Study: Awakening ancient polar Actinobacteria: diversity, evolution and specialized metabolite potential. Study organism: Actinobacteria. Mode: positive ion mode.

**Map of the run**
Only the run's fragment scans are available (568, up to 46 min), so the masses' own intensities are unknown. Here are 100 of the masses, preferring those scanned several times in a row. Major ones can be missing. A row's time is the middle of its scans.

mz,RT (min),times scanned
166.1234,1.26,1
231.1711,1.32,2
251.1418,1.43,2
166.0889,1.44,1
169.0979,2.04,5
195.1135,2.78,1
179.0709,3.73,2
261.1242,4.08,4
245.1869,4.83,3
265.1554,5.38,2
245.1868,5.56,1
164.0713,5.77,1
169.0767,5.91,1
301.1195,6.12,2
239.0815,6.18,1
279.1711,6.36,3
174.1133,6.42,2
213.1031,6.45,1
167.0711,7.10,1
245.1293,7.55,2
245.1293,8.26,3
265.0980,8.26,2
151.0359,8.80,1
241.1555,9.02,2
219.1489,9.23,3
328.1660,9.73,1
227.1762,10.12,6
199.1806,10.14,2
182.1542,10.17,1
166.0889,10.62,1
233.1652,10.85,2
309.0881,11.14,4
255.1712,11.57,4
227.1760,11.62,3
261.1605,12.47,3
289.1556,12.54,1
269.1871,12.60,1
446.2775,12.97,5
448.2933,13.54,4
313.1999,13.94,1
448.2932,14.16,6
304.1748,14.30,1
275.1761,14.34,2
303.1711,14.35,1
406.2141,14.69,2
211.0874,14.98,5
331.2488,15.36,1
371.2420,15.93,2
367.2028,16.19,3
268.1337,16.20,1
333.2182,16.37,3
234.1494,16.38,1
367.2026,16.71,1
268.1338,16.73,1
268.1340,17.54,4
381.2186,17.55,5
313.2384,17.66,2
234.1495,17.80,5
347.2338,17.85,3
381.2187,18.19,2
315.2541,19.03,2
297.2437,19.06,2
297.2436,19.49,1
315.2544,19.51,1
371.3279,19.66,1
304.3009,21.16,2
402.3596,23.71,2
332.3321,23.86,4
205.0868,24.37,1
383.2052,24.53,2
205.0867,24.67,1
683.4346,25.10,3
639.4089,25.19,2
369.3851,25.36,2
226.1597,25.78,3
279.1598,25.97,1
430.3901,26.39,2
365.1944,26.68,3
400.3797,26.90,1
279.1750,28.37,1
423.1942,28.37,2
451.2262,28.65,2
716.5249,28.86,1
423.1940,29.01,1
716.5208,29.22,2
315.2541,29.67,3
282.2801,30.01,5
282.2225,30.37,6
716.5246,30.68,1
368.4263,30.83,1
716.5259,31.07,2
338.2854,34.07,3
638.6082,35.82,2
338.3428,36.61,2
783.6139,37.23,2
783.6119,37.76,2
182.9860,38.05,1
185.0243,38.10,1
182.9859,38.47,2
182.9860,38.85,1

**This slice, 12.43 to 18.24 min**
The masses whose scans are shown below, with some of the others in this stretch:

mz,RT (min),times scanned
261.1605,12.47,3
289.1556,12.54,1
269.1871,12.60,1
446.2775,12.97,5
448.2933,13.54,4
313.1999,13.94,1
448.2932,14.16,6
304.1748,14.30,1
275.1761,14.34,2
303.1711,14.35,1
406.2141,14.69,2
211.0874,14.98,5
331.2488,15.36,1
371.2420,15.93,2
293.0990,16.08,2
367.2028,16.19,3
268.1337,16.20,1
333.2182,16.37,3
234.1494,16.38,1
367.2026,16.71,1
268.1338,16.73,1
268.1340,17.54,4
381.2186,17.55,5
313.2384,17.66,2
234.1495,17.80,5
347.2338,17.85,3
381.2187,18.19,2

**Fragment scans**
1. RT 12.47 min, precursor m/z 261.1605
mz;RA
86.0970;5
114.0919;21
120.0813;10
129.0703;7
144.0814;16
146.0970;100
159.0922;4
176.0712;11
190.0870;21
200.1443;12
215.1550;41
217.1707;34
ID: Fragments: 217.1707 C14H21N2+, 215.1550 C14H19N2+, 190.0870 C11H12NO2+, 146.0970 C10H12N+, 144.0814 C10H10N+, 114.0919 C6H12NO+. Precursor ion composition C15H21N2O2+; no structure assigned.

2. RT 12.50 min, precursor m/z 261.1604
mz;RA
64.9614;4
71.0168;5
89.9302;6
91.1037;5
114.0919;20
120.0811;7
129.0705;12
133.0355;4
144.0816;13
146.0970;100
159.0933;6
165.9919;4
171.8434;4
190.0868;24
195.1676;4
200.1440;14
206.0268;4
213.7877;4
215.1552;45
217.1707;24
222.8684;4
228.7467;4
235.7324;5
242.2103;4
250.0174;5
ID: Peaks explained: 217.1707 C14H21N2+, 215.1552 C14H19N2+, 190.0868 C11H12NO2+, 146.0970 C10H12N+. Precursor ion composition C15H21N2O2+; no structure assigned.

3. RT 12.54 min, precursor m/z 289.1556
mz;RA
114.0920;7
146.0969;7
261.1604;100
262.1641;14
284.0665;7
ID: Losses from the precursor: CO to 261.1604. Tentative composition C16H21N2O3+.

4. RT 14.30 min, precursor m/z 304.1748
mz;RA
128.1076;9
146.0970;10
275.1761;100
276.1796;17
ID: Unassigned.

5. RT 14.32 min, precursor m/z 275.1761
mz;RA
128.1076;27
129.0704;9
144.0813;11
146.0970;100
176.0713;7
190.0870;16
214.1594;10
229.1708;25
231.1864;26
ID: Composition C16H23N2O2+; not identified further. This ion alone may not settle the call.

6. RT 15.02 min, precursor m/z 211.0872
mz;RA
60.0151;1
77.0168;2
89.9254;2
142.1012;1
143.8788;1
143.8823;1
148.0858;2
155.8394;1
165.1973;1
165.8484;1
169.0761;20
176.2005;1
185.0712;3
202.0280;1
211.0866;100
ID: Losses from the precursor: C2H2O to 169.0761. Fragments: 185.0712 C11H9N2O+, 169.0761 C11H9N2+. C13H11N2O+; most likely C13H10N2O as [M+H]+. No structure assigned.
Possible structures for C13H10N2O [M+H]+ (probability):
- 1-acetyl beta carboline, CC(=O)c1nccc2c1[nH]c1ccccc12 11%
- 1-(9H-pyrido[3,4-b]indol-3-yl)ethanone, CC(=O)c1cc2c(cn1)[nH]c1ccccc12 4%
- other 85%

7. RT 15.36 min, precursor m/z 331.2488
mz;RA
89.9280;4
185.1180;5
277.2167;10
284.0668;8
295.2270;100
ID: Losses from the precursor: 2 H2O to 295.2270, 3 H2O to 277.2167. Tentative composition C18H35O5+. This ion alone may not settle the call.

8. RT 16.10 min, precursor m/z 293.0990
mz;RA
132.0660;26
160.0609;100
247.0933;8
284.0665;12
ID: Tentative composition C10H17N2O8+. The call may need more than this one scan.
Possible structures for C10H16N2O8 [M+H]+ (probability):
- EDTA, O=C(O)CN(CCN(CC(=O)O)CC(=O)O)CC(=O)O 48%
- other 52%

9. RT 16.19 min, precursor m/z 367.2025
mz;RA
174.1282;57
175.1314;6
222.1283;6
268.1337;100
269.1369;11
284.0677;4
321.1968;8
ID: Assigned ions: 321.1968 C21H25N2O+, 268.1337 C17H18NO2+, 222.1283 C16H16N+, 174.1282 C12H16N+. C22H27N2O3+; most likely C22H26N2O3 as [M+H]+. No structure assigned. Likely class: Carboxylic acids and derivatives.
Possible structures for C22H26N2O3 [M+H]+ (probability):
- O=C(O)C(Cc1ccccc1)NC(Cc1ccccc1)C(=O)N1CCCC1 (in silico) 11%
- CC(C)C(N)C(=O)N1Cc2ccccc2CC1C(=O)OCc1ccccc1 5%
- other 84%

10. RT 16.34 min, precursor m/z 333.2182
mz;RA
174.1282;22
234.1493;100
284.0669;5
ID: Peaks explained: 234.1493 C14H20NO2+, 174.1282 C12H16N+. C19H29N2O3+; most likely C19H28N2O3 as [M+H]+. No structure assigned. Likely class: Carboxylic acids and derivatives.
Possible structures for C19H28N2O3 [M+H]+ (probability):
- CC(C)CC(NC(Cc1ccccc1)C(=O)N1CCCC1)C(=O)O (in silico) 13%
- other 87%

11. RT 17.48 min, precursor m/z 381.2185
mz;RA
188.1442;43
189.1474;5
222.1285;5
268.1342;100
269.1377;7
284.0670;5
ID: Fragments: 268.1342 C17H18NO2+, 222.1285 C16H16N+, 188.1442 C13H18N+. C23H29N2O3+; most likely C23H28N2O3 as [M+H]+. No structure assigned. Likely class: Carboxylic acids and derivatives.

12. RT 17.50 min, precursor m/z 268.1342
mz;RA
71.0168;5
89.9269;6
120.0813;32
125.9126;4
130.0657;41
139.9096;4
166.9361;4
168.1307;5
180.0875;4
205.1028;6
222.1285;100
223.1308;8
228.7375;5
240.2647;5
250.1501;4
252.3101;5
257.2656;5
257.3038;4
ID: Composition C17H18NO2+; not identified further. May be an in-source fragment.

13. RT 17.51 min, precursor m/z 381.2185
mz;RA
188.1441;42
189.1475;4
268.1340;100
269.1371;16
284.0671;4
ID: Assigned ions: 268.1340 C17H18NO2+, 188.1441 C13H18N+. C23H29N2O3+; most likely C23H28N2O3 as [M+H]+. No structure assigned. Likely class: Carboxylic acids and derivatives.

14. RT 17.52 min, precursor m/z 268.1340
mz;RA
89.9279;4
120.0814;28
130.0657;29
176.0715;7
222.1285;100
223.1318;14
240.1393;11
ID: Composition C17H18NO2+; not identified further. May be an in-source fragment.

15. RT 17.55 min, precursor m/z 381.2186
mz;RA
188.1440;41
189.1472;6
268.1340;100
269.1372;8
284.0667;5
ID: Fragment formulas: 268.1340 C17H18NO2+, 188.1440 C13H18N+. C23H29N2O3+; most likely C23H28N2O3 as [M+H]+. No structure assigned. Likely class: Carboxylic acids and derivatives.

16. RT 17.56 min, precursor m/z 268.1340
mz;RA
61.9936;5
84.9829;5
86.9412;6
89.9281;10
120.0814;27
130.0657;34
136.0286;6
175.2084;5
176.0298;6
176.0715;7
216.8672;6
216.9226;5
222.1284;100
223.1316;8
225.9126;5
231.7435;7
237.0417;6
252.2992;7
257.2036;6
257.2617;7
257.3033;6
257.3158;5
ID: Composition C17H18NO2+; not identified further. May be an in-source fragment.

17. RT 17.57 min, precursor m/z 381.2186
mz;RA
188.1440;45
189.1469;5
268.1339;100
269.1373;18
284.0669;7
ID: Fragments: 268.1339 C17H18NO2+, 188.1440 C13H18N+. C23H29N2O3+; most likely C23H28N2O3 as [M+H]+. No structure assigned. Likely class: Carboxylic acids and derivatives.

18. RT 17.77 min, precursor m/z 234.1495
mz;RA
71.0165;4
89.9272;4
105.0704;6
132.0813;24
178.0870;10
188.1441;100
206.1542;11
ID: Composition C14H20NO2+; not identified further.

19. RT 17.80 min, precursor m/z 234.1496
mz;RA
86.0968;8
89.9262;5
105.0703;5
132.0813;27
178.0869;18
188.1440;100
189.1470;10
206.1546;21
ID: Peaks explained: 188.1440 C13H18N+, 132.0813 C9H10N+. Composition C14H20NO2+; not identified further.

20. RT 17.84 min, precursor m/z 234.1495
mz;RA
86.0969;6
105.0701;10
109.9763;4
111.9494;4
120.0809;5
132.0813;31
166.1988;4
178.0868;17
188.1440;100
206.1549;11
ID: Assigned ions: 206.1549 C13H20NO+, 188.1440 C13H18N+, 178.0868 C10H12NO2+, 132.0813 C9H10N+. Composition C14H20NO2+; not identified further.

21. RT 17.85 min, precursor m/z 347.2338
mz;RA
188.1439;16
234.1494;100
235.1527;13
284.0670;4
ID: C20H31N2O3+; most likely C20H30N2O3 as [M+H]+. No structure assigned. Likely class: Carboxylic acids and derivatives.
Possible structures for C20H30N2O3 [M+H]+ (probability):
- CC(C)CC(NC(Cc1ccccc1)C(=O)N1CCCCC1)C(=O)O (in silico) 11%
- other 89%

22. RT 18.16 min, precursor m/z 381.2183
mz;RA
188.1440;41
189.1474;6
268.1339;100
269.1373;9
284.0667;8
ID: Fragment formulas: 268.1339 C17H18NO2+, 188.1440 C13H18N+. C23H29N2O3+; most likely C23H28N2O3 as [M+H]+. No structure assigned. Likely class: Carboxylic acids and derivatives.

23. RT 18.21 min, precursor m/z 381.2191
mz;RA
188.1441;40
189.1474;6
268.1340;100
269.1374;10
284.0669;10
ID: Ranked ion formulas (unconfirmed): C23H29N2O3+ 0.62. Top candidate: [M+H]+ of C23H28N2O3. If C23H29N2O3+: assigned product ions: 268.1340 C17H18NO2+, 188.1441 C13H18N+.

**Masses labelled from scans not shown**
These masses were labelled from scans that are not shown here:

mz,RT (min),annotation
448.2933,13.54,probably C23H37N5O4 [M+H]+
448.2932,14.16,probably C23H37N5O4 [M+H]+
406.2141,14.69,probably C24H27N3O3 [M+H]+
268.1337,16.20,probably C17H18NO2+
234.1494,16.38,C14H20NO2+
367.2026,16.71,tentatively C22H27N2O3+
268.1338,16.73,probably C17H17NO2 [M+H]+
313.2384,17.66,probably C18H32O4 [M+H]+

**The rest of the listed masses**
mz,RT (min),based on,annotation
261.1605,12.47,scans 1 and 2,C15H21N2O2+
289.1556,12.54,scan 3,tentatively C16H21N2O3+
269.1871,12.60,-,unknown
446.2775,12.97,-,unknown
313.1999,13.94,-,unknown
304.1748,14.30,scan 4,unknown
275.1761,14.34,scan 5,probably C16H23N2O2+
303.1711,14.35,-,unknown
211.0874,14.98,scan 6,probably C13H10N2O [M+H]+
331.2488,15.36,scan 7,tentatively C18H35O5+
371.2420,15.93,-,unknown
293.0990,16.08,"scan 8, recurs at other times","tentatively C10H17N2O8+ (perhaps background, or a peak's tail)"
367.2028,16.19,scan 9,probably C22H26N2O3 [M+H]+
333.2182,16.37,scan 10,probably C19H28N2O3 [M+H]+
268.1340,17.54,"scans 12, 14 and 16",probably C17H18NO2+
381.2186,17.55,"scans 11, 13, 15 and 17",probably C23H28N2O3 [M+H]+
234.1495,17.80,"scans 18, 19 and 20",C14H20NO2+
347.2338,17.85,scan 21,probably C20H30N2O3 [M+H]+
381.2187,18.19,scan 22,probably C23H28N2O3 [M+H]+